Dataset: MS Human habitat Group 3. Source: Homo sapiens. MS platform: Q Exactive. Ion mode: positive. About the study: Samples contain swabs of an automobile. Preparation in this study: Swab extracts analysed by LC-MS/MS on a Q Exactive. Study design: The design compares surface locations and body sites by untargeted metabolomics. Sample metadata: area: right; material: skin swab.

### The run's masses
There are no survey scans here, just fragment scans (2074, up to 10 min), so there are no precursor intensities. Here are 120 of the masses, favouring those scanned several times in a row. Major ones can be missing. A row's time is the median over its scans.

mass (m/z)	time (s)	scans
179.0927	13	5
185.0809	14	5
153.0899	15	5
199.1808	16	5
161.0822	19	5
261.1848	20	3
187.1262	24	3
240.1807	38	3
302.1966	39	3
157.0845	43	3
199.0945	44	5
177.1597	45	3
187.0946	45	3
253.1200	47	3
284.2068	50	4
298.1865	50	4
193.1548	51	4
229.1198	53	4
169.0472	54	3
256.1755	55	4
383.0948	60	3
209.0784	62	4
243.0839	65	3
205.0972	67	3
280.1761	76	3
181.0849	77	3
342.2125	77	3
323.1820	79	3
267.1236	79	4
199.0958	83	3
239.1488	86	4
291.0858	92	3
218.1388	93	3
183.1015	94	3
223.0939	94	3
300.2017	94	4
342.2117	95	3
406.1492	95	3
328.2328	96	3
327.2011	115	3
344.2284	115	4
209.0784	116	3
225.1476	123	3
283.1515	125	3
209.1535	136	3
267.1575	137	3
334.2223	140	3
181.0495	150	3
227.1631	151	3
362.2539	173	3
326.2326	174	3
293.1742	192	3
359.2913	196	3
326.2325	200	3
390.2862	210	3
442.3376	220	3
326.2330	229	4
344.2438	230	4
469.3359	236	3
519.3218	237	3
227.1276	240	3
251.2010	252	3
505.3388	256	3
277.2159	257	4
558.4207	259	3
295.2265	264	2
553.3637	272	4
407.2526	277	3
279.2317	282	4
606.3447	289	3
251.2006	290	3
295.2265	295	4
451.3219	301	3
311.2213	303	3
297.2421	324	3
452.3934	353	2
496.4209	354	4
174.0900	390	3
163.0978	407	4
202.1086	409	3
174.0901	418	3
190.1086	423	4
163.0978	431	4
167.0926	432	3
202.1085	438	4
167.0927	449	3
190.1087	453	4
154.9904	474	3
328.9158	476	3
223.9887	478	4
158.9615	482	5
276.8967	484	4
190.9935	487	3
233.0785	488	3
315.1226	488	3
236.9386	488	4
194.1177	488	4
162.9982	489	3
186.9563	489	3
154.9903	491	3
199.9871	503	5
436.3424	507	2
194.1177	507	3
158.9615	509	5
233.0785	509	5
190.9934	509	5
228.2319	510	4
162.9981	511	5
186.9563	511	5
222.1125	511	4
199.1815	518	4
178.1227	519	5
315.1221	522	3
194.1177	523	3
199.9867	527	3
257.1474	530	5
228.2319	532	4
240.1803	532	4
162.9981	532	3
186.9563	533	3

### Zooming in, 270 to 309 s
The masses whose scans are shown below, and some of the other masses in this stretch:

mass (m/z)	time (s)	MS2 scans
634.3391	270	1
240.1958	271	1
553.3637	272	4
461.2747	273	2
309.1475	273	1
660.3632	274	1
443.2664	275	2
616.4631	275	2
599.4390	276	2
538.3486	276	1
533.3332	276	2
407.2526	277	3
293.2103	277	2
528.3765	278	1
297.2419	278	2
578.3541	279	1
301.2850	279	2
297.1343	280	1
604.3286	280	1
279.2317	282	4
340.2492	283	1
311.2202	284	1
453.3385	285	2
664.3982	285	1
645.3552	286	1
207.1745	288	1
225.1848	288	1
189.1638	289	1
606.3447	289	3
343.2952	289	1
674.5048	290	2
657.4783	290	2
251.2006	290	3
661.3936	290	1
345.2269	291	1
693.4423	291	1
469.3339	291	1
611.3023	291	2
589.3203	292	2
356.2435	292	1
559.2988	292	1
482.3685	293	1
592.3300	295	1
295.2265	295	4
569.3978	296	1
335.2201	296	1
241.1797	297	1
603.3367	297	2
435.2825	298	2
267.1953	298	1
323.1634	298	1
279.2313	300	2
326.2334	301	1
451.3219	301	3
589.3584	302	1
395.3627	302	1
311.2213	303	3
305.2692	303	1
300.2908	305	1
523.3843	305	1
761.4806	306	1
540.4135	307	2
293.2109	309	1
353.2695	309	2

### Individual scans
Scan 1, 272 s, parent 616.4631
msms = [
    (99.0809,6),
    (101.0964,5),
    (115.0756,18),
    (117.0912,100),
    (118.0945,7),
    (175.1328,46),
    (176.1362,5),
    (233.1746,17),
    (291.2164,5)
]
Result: [M+NH4]+ of C30H62O11: PPG (10), CC(O)COC(C)COC(C)COC(C)COC(C)COC(C)COC(C)COC(C)COC(C)COC(C)CO, or an isomer much like it. Likely class: Organooxygen compounds.
Peaks: 99.0809: C6H11O+ | 101.0964: C6H13O+ | 115.0756: C6H11O2+ | 117.0912: C6H13O2+ | 175.1328: C9H19O3+ | 233.1746: C12H25O4+ | 291.2164: C15H31O5+
Ranked candidates for C30H62O11 [M+NH4]+: PPG (10), CC(O)COC(C)COC(C)COC(C)COC(C)COC(C)COC(C)COC(C)COC(C)COC(C)CO 0.48 | CC(O)COC(C)COC(C)COC(C)COC(C)COCC(C)OCC(C)OCC(C)OCC(C)OCC(C)O 0.10 | something else 0.42

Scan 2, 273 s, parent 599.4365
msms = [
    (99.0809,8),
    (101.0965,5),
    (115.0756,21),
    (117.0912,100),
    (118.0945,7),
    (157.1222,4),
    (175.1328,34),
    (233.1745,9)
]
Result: Elutes with scan 1, and the two masses fit one molecule, C30H62O11, as [M+NH4]+ there and [M+H]+ here. Tentatively PPG (10), CC(O)COC(C)COC(C)COC(C)COC(C)COC(C)COC(C)COC(C)COC(C)COC(C)CO (C30H62O11, [M+H]+). Likely class: Organooxygen compounds.
Peaks: 99.0809: C6H11O+ | 101.0965: C6H13O+ | 115.0756: C6H11O2+ | 117.0912: C6H13O2+ | 157.1222: C9H17O2+ | 175.1328: C9H19O3+ | 233.1745: C12H25O4+
Ranked candidates for C30H62O11 [M+H]+: PPG (10), CC(O)COC(C)COC(C)COC(C)COC(C)COC(C)COC(C)COC(C)COC(C)COC(C)CO 0.51 | CC(O)COC(C)COC(C)COC(C)COC(C)COCC(C)OCC(C)OCC(C)OCC(C)OCC(C)O 0.09 | something else 0.40

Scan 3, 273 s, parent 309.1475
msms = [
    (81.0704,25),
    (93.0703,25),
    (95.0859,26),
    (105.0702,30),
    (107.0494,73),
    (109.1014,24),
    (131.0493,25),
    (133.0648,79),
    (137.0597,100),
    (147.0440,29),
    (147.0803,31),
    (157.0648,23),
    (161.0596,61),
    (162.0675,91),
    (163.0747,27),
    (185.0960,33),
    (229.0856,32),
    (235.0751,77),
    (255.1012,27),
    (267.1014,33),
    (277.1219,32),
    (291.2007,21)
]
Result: Losses from the precursor: CH4O to 277.1219, C3H6 to 267.1014. Tentative formulas, best first: C20H21O3+, score 0.65; C12H25N2O5S+, score 0.12. Assuming C20H21O3+: assigned product ions: 277.1219 C19H17O2+, 267.1014 C17H15O3+, 255.1012 C16H15O3+, 235.0751 C16H11O2+, 229.0856 C14H13O3+, 185.0960 C13H13O+, 161.0596 C10H9O2+, 157.0648 C11H9O+, 147.0803 C10H11O+, 147.0440 C9H7O2+, 137.0597 C8H9O2+, 133.0648 C9H9O+, 131.0493 C9H7O+, 109.1014 C8H13+, 107.0494 C7H7O+, 105.0702 C8H9+, 95.0859 C7H11+, 93.0703 C7H9+, 81.0704 C6H9+.

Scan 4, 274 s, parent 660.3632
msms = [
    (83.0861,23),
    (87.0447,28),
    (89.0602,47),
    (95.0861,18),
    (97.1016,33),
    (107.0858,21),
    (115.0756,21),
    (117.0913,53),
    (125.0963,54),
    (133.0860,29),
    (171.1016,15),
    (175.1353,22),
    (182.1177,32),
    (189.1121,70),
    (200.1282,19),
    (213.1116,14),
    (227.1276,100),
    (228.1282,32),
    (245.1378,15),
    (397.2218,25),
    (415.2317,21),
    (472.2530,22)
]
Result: Fragments with one fitting formula: 117.0913 C6H13O2+, 115.0756 C6H11O2+, 107.0858 C8H11+, 97.1016 C7H13+, 95.0861 C7H11+, 89.0602 C4H9O2+, 87.0447 C4H7O2+, 83.0861 C6H11+.

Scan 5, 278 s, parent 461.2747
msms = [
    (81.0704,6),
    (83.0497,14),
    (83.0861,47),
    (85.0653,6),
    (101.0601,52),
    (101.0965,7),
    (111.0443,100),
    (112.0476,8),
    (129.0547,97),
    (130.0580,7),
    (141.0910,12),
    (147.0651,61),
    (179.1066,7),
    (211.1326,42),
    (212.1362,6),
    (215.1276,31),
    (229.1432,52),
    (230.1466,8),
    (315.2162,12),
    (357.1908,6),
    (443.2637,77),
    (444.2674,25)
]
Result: C23H41O9+; most likely C23H40O9 as [M+H]+. No structure assigned.
Peaks: 81.0704: C6H9+ | 83.0497: C5H7O+ | 83.0861: C6H11+ | 85.0653: C5H9O+ | 101.0601: C5H9O2+ | 101.0965: C6H13O+ | 111.0443: C6H7O2+ | 129.0547: C6H9O3+ | 141.0910: C8H13O2+ | 147.0651: C6H11O4+ | 179.1066: C11H15O2+ | 211.1326: C12H19O3+ | 215.1276: C11H19O4+ | 229.1432: C12H21O4+ | 315.2162: C17H31O5+ | 357.1908: C18H29O7+ | 443.2637: C23H39O8+ loss of H2O

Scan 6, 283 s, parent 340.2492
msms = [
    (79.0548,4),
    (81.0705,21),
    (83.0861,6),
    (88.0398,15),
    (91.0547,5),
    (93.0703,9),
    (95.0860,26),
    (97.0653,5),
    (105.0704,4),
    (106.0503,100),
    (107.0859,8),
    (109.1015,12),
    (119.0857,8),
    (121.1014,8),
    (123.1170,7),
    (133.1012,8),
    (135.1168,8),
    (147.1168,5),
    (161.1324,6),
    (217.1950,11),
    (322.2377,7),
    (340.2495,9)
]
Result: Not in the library, but it fragments like FA 18:2 amide of serine offset by -28.0313 = -C2H4. Ion C19H34NO4+, neutral C19H33NO4. Likely change: C2H4 fewer (chain two carbons shorter).
Peaks: 79.0548: C6H7+ | 81.0705: C6H9+ | 83.0861: C6H11+ | 88.0398: C3H6NO2+ | 91.0547: C7H7+ | 93.0703: C7H9+ | 95.0860: C7H11+ | 97.0653: C6H9O+ | 105.0704: C8H9+ | 106.0503: C3H8NO3+ | 107.0859: C8H11+ | 109.1015: C8H13+ | 119.0857: C9H11+ | 121.1014: C9H13+ | 123.1170: C9H15+ | 135.1168: C10H15+ | 147.1168: C11H15+ | 161.1324: C12H17+ | 217.1950: C16H25+ | 322.2377: C19H32NO3+ loss of H2O | 340.2495: C19H34NO4+ (precursor)

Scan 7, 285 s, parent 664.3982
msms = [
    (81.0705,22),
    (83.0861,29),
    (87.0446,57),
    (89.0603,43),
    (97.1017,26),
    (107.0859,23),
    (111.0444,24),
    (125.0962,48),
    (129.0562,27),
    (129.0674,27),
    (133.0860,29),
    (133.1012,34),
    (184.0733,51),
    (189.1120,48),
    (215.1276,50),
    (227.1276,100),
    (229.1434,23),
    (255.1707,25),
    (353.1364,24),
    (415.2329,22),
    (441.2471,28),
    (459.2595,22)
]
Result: Level 3: PC 28:7 | C36H58NO8P | [M+H]+.
Peaks: 81.0705: C6H9+ | 83.0861: C6H11+ | 87.0446: C4H7O2+ | 97.1017: C7H13+ | 107.0859: C8H11+ | 111.0444: C6H7O2+ | 125.0962: C8H13O+ | 184.0733: C5H15NO4P+ | 189.1120: C9H17O4+ | 215.1276: C11H19O4+ | 227.1276: C12H19O4+ | 229.1434: C12H21O4+ | 353.1364: C14H26O8P+

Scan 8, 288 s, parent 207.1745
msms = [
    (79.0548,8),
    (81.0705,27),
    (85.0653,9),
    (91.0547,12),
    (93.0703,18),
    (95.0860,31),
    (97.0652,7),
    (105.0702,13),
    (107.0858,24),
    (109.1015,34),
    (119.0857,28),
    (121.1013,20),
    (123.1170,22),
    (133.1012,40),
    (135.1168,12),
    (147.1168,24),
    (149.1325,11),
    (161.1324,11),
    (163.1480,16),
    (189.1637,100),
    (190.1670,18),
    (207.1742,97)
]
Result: The ion is C14H23O+.
Peaks: 79.0548: C6H7+ | 81.0705: C6H9+ | 85.0653: C5H9O+ | 91.0547: C7H7+ | 93.0703: C7H9+ | 95.0860: C7H11+ | 97.0652: C6H9O+ | 105.0702: C8H9+ | 107.0858: C8H11+ | 109.1015: C8H13+ loss of C6H10O | 119.0857: C9H11+ loss of C5H12O | 121.1013: C9H13+ loss of C5H10O | 123.1170: C9H15+ loss of C5H8O | 135.1168: C10H15+ loss of C4H8O | 147.1168: C11H15+ loss of C3H8O | 149.1325: C11H17+ loss of C3H6O | 161.1324: C12H17+ loss of C2H6O | 163.1480: C12H19+ loss of C2H4O | 189.1637: C14H21+ loss of H2O | 207.1742: C14H23O+ (precursor)

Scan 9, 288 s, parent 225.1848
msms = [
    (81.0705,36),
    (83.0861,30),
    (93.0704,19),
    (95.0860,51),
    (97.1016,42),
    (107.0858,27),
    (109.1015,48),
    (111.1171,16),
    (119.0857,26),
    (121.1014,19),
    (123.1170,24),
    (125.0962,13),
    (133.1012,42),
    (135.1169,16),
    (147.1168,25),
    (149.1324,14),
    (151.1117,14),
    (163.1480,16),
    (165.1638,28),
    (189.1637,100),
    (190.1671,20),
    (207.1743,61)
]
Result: The ion is C14H25O2+.
Peaks: 81.0705: C6H9+ | 83.0861: C6H11+ | 93.0704: C7H9+ | 95.0860: C7H11+ | 97.1016: C7H13+ | 107.0858: C8H11+ | 109.1015: C8H13+ | 111.1171: C8H15+ | 119.0857: C9H11+ | 121.1014: C9H13+ | 123.1170: C9H15+ | 125.0962: C8H13O+ | 135.1169: C10H15+ loss of C4H10O2 | 147.1168: C11H15+ | 149.1324: C11H17+ loss of C3H8O2 | 151.1117: C10H15O+ loss of C4H10O | 163.1480: C12H19+ loss of C2H6O2 | 165.1638: C12H21+ loss of C2H4O2 | 189.1637: C14H21+ loss of 2 H2O | 207.1743: C14H23O+ loss of H2O

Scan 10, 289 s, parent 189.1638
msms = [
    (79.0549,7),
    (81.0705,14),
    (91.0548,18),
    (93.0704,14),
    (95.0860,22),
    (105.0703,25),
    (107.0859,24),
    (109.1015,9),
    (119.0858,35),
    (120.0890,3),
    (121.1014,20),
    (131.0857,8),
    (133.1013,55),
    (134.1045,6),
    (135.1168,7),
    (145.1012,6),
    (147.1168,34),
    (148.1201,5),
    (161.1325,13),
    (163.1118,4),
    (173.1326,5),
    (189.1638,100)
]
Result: The ion is C14H21+. May be an in-source fragment.
Peaks: 79.0549: C6H7+ | 81.0705: C6H9+ | 91.0548: C7H7+ loss of C7H14 | 93.0704: C7H9+ loss of C7H12 | 95.0860: C7H11+ loss of C7H10 | 105.0703: C8H9+ loss of C6H12 | 107.0859: C8H11+ loss of C6H10 | 109.1015: C8H13+ loss of C6H8 | 119.0858: C9H11+ loss of C5H10 | 121.1014: C9H13+ loss of C5H8 | 131.0857: C10H11+ loss of C4H10 | 135.1168: C10H15+ loss of C4H6 | 145.1012: C11H13+ loss of C3H8 | 147.1168: C11H15+ loss of C3H6 | 161.1325: C12H17+ loss of C2H4 | 173.1326: C13H17+ loss of CH4 | 189.1638: C14H21+ (precursor)

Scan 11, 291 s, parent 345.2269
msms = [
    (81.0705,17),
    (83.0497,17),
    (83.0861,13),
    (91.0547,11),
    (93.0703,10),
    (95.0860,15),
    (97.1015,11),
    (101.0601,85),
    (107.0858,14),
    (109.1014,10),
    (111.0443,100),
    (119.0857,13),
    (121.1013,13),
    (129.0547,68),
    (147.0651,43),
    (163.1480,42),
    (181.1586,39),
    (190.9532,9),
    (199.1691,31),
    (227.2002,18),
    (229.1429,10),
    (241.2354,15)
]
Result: C18H33O6+; most likely C18H32O6 as [M+H]+. No structure assigned.
Peaks: 81.0705: C6H9+ | 83.0497: C5H7O+ | 83.0861: C6H11+ | 91.0547: C7H7+ | 93.0703: C7H9+ | 95.0860: C7H11+ | 97.1015: C7H13+ | 101.0601: C5H9O2+ | 107.0858: C8H11+ | 109.1014: C8H13+ | 111.0443: C6H7O2+ | 119.0857: C9H11+ | 121.1013: C9H13+ | 129.0547: C6H9O3+ | 147.0651: C6H11O4+ | 163.1480: C12H19+ | 181.1586: C12H21O+ | 199.1691: C12H23O2+ | 227.2002: C14H27O2+ | 229.1429: C12H21O4+
Ranked candidates for C18H32O6 [M+H]+: O=C(O)CCCCCCCCCCCOC(=O)CCCCC(=O)O (in silico) 0.12 | something else 0.88

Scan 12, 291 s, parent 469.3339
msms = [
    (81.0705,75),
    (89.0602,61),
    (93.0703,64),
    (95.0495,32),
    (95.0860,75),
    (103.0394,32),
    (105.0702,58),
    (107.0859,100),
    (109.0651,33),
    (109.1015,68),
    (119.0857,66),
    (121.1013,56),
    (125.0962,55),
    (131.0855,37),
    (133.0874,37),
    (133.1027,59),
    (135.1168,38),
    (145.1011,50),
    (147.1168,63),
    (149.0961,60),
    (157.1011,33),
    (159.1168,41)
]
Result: [M+H]+ of C30H44O4; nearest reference C1C2=C3CC(=O)C4C5(C)CCC(=O)C(C)(C)C5CCC4(C)C3(C)CCC2(C)CCC1(C)C(=O)O, or a close isomer.
Peaks: 81.0705: C6H9+ | 93.0703: C7H9+ | 95.0860: C7H11+ | 105.0702: C8H9+ | 107.0859: C8H11+ | 109.0651: C7H9O+ | 109.1015: C8H13+ | 119.0857: C9H11+ | 121.1013: C9H13+ | 131.0855: C10H11+ | 135.1168: C10H15+ | 145.1011: C11H13+ | 147.1168: C11H15+ | 149.0961: C10H13O+ | 157.1011: C12H13+ | 159.1168: C12H15+

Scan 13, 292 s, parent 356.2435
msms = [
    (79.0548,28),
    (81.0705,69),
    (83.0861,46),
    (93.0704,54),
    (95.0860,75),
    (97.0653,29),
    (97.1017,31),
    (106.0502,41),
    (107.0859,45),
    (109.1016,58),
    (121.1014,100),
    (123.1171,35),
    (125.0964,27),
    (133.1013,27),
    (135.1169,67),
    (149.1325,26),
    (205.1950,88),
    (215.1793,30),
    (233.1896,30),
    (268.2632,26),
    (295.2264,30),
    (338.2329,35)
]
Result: C19H34NO5+; most likely C19H33NO5 as [M+H]+. No structure assigned.
Peaks: 79.0548: C6H7+ | 81.0705: C6H9+ | 83.0861: C6H11+ | 93.0704: C7H9+ | 95.0860: C7H11+ | 97.0653: C6H9O+ | 97.1017: C7H13+ | 106.0502: C3H8NO3+ | 107.0859: C8H11+ | 109.1016: C8H13+ | 121.1014: C9H13+ | 123.1171: C9H15+ | 125.0964: C8H13O+ | 135.1169: C10H15+ | 149.1325: C11H17+ | 205.1950: C15H25+ | 215.1793: C16H23+ | 233.1896: C16H25O+ | 268.2632: C17H34NO+ loss of C2O4 | 295.2264: C18H31O3+ loss of CH3NO2 | 338.2329: C19H32NO4+ loss of H2O

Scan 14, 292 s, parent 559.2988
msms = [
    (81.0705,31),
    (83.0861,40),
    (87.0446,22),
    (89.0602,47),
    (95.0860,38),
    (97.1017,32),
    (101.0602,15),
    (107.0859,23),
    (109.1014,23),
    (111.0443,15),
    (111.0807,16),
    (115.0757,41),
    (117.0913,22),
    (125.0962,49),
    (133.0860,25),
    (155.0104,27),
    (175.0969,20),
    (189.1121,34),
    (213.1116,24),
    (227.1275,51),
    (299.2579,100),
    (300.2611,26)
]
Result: Fragments with one fitting formula: 117.0913 C6H13O2+, 115.0757 C6H11O2+, 111.0807 C7H11O+, 111.0443 C6H7O2+, 109.1014 C8H13+, 107.0859 C8H11+, 101.0602 C5H9O2+, 97.1017 C7H13+, 95.0860 C7H11+, 89.0602 C4H9O2+, 87.0446 C4H7O2+, 83.0861 C6H11+, 81.0705 C6H9+.

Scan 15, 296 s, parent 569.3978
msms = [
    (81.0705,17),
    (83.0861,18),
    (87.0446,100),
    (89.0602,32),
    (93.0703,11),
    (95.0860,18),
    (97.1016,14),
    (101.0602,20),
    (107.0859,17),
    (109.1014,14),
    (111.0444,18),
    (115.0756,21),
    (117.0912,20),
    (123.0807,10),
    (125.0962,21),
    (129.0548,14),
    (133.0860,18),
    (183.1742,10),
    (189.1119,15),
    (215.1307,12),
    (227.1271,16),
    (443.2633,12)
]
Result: Fragments with one fitting formula: 123.0807 C8H11O+, 117.0912 C6H13O2+, 115.0756 C6H11O2+, 111.0444 C6H7O2+, 109.1014 C8H13+, 107.0859 C8H11+, 101.0602 C5H9O2+, 97.1016 C7H13+, 95.0860 C7H11+, 93.0703 C7H9+, 89.0602 C4H9O2+, 87.0446 C4H7O2+, 83.0861 C6H11+, 81.0705 C6H9+.

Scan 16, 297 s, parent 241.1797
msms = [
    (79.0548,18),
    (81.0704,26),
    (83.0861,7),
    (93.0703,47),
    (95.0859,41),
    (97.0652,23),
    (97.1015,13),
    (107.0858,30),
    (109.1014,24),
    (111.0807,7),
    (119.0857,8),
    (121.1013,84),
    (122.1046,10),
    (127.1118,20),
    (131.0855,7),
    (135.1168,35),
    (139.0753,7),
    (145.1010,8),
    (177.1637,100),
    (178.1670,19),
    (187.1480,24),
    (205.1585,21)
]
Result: The ion is C14H25O3+.
Peaks: 79.0548: C6H7+ | 81.0704: C6H9+ | 83.0861: C6H11+ | 93.0703: C7H9+ | 95.0859: C7H11+ | 97.0652: C6H9O+ | 97.1015: C7H13+ | 107.0858: C8H11+ | 109.1014: C8H13+ | 111.0807: C7H11O+ | 119.0857: C9H11+ | 121.1013: C9H13+ | 127.1118: C8H15O+ | 131.0855: C10H11+ | 135.1168: C10H15+ | 139.0753: C8H11O2+ | 145.1010: C11H13+ | 177.1637: C13H21+ loss of CH2O2 + H2O | 187.1480: C14H19+ loss of 3 H2O | 205.1585: C14H21O+ loss of 2 H2O

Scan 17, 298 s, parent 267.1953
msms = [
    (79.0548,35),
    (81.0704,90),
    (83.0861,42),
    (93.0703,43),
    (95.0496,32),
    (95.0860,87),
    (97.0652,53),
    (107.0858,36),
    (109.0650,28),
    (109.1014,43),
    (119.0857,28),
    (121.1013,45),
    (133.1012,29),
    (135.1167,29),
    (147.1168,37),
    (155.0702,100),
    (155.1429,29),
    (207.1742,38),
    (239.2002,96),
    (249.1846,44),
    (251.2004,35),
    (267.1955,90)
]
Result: The ion is C16H27O3+.
Peaks: 79.0548: C6H7+ | 81.0704: C6H9+ | 83.0861: C6H11+ | 93.0703: C7H9+ | 95.0496: C6H7O+ | 95.0860: C7H11+ | 97.0652: C6H9O+ | 107.0858: C8H11+ | 109.0650: C7H9O+ | 109.1014: C8H13+ | 119.0857: C9H11+ | 121.1013: C9H13+ | 135.1167: C10H15+ | 147.1168: C11H15+ | 155.0702: C8H11O3+ | 155.1429: C10H19O+ | 207.1742: C14H23O+ loss of C2H4O2 | 239.2002: C15H27O2+ loss of CO | 249.1846: C16H25O2+ loss of H2O | 267.1955: C16H27O3+ (precursor)

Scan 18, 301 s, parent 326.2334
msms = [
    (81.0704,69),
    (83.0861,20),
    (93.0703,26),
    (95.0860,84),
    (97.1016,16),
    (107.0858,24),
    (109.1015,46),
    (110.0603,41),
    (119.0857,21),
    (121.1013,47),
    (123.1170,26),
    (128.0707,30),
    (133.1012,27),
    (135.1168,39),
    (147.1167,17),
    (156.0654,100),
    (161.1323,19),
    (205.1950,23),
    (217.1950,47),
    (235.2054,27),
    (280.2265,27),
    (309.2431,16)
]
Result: C18H32NO4+; most likely C18H31NO4 as [M+H]+. No structure assigned.
Peaks: 81.0704: C6H9+ | 83.0861: C6H11+ | 93.0703: C7H9+ | 95.0860: C7H11+ | 97.1016: C7H13+ | 107.0858: C8H11+ | 109.1015: C8H13+ | 110.0603: C6H8NO+ | 119.0857: C9H11+ | 121.1013: C9H13+ | 123.1170: C9H15+ | 128.0707: C6H10NO2+ | 135.1168: C10H15+ | 147.1167: C11H15+ | 156.0654: C7H10NO3+ | 161.1323: C12H17+ | 205.1950: C15H25+ | 217.1950: C16H25+ | 235.2054: C16H27O+ loss of C2H5NO3 | 280.2265: C17H30NO2+ loss of CH2O2

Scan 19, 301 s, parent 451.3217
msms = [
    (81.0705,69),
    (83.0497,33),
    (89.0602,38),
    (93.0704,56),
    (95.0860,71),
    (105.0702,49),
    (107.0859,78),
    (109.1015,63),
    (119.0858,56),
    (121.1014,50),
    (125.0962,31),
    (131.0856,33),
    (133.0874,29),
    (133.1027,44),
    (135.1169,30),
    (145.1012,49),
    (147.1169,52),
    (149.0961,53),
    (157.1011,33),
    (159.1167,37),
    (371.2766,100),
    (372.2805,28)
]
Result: Best ion formula, uncertain: C30H43O3+. This ion alone may not settle the call.
Peaks: 81.0705: C6H9+ | 83.0497: C5H7O+ | 93.0704: C7H9+ | 95.0860: C7H11+ | 105.0702: C8H9+ | 107.0859: C8H11+ | 109.1015: C8H13+ | 119.0858: C9H11+ | 121.1014: C9H13+ | 125.0962: C8H13O+ | 131.0856: C10H11+ | 135.1169: C10H15+ | 145.1012: C11H13+ | 147.1169: C11H15+ | 149.0961: C10H13O+ | 157.1011: C12H13+ | 159.1167: C12H15+

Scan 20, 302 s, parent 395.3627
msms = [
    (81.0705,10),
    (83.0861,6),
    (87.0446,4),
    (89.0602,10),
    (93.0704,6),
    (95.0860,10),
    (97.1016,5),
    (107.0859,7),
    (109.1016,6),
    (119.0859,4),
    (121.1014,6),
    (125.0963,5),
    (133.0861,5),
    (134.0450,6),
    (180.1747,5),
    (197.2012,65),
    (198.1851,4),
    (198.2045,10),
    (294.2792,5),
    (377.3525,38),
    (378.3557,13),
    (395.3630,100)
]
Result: Best ion formula, uncertain: C24H47N2O2+.
Peaks: 81.0705: C6H9+ | 83.0861: C6H11+ | 87.0446: C4H7O2+ | 93.0704: C7H9+ | 95.0860: C7H11+ | 97.1016: C7H13+ | 107.0859: C8H11+ | 109.1016: C8H13+ | 119.0859: C9H11+ | 121.1014: C9H13+ | 125.0963: C8H13O+ | 180.1747: C12H22N+ | 197.2012: C12H25N2+ | 198.1851: C12H24NO+ | 294.2792: C19H36NO+ | 377.3525: C24H45N2O+ loss of H2O | 395.3630: C24H47N2O2+ (precursor)

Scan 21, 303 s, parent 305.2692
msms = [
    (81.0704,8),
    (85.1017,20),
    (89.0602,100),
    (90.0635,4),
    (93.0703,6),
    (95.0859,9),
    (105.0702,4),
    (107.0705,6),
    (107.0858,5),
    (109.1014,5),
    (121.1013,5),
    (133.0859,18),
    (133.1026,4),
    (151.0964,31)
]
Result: [M+H]+ of C17H36O4; a weak lead is 2-[2-(2-undecoxyethoxy)ethoxy]ethanol, CCCCCCCCCCCOCCOCCOCCO or something close to it. Likely class: Organooxygen compounds.
Peaks: 81.0704: C6H9+ | 85.1017: C6H13+ | 93.0703: C7H9+ | 95.0859: C7H11+ | 105.0702: C8H9+ | 107.0705: C4H11O3+ | 107.0858: C8H11+ | 109.1014: C8H13+ | 121.1013: C9H13+ | 151.0964: C6H15O4+

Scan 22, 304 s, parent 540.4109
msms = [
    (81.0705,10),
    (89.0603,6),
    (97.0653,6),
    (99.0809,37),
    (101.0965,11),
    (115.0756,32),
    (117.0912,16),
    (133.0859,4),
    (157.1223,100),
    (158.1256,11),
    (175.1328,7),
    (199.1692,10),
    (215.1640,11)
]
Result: C27H58NO9+; most likely C27H54O9 as [M+NH4]+. No structure assigned. Likely class: Organooxygen compounds.
Peaks: 81.0705: C6H9+ | 89.0603: C4H9O2+ | 97.0653: C6H9O+ | 99.0809: C6H11O+ | 101.0965: C6H13O+ | 115.0756: C6H11O2+ | 117.0912: C6H13O2+ | 157.1223: C9H17O2+ | 175.1328: C9H19O3+ | 199.1692: C12H23O2+ | 215.1640: C12H23O3+
Ranked candidates for C27H54O9 [M+NH4]+: C=CCOCC(C)OCC(C)OCC(C)OCC(C)OCC(C)OCC(C)OCC(C)OCC(C)O (in silico) 0.20 | something else 0.80

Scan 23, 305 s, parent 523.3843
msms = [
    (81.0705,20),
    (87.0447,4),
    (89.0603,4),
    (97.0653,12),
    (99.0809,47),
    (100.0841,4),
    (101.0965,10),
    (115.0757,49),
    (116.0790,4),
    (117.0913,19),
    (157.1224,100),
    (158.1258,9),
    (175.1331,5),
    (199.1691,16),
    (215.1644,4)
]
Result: The ion is C27H55O9+. This ion alone may not settle the call.
Peaks: 81.0705: C6H9+ | 87.0447: C4H7O2+ | 89.0603: C4H9O2+ | 97.0653: C6H9O+ | 99.0809: C6H11O+ | 101.0965: C6H13O+ | 115.0757: C6H11O2+ | 117.0913: C6H13O2+ | 157.1224: C9H17O2+ | 175.1331: C9H19O3+ | 199.1691: C12H23O2+ | 215.1644: C12H23O3+

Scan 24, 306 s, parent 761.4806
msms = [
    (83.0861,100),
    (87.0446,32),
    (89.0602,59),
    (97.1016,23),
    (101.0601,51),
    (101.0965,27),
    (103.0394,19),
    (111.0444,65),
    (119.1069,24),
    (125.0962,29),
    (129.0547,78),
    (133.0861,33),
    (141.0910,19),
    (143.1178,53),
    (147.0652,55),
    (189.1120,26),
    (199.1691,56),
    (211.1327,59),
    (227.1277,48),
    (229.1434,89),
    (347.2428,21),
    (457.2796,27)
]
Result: Fragments with one fitting formula: 119.1069 C6H15O2+, 111.0444 C6H7O2+, 103.0394 C4H7O3+, 101.0965 C6H13O+, 101.0601 C5H9O2+, 97.1016 C7H13+, 89.0602 C4H9O2+, 87.0446 C4H7O2+, 83.0861 C6H11+.

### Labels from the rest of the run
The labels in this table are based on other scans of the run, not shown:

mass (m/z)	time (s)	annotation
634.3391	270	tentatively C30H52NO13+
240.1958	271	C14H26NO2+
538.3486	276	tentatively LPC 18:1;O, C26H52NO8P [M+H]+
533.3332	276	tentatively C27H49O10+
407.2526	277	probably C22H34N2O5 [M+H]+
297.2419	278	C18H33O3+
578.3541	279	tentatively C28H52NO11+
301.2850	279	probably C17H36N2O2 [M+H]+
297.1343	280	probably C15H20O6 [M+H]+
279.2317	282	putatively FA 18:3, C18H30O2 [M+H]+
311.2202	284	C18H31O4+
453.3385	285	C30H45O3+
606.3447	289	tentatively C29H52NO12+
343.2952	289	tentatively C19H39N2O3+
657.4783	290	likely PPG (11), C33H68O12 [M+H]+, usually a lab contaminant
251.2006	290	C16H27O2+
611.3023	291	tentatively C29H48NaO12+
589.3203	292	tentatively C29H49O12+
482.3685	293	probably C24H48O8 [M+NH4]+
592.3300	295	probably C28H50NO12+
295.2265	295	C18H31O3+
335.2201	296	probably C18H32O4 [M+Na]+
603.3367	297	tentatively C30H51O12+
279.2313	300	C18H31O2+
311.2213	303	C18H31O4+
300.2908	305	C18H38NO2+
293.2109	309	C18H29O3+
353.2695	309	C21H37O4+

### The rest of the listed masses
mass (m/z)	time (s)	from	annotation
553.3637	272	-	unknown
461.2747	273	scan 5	probably C23H40O9 [M+H]+
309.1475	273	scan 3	unknown
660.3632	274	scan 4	unknown
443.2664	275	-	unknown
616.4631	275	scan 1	PPG (10) or an isomer, C30H62O11 [M+NH4]+, usually a lab contaminant
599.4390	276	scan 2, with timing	probably [M+H]+ of the molecule that gives 616.4631 (PPG (10) or an isomer), usually a lab contaminant
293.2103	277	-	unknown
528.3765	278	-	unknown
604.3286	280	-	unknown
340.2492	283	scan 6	C19H34NO4+
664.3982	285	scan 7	PC 28:7, C36H58NO8P [M+H]+
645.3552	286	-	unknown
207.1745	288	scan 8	C14H23O+
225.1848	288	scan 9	C14H25O2+
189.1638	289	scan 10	C14H21+
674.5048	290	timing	probably [M+NH4]+ of the molecule that gives 657.4783 (likely PPG (11)), usually a lab contaminant
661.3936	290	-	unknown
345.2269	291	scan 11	probably C18H32O6 [M+H]+
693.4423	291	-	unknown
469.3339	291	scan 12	tentatively CC1(C(=O)O)CCC2(C)CCC3(C)C(=C2C1)CC(=O)C1C2(C)CCC(=O)C(C)(C)C2CCC13C or an isomer, C30H44O4 [M+H]+
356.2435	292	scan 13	probably C19H33NO5 [M+H]+
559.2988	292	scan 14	unknown
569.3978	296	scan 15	unknown
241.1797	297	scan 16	C14H25O3+
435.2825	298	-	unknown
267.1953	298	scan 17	C16H27O3+
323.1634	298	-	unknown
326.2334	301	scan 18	probably C18H31NO4 [M+H]+
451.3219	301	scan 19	tentatively C30H43O3+
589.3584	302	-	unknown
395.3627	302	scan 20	tentatively C24H47N2O2+
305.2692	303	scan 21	tentatively 2-[2-(2-undecoxyethoxy)ethoxy]ethanol or an isomer, C17H36O4 [M+H]+, usually a lab contaminant
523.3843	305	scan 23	probably C27H55O9+
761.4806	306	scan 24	unknown
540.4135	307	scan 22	probably C27H54O9 [M+NH4]+

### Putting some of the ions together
- At 275 s, 2 masses probably come from one molecule, PPG (10) or an isomer (C30H62O11), usually a lab contaminant: 616.4631 [M+NH4]+ and 599.4390 [M+H]+.
- At 290 s, 2 masses probably come from one molecule, likely PPG (11) (C33H68O12), usually a lab contaminant: 657.4783 [M+H]+ and 674.5048 [M+NH4]+.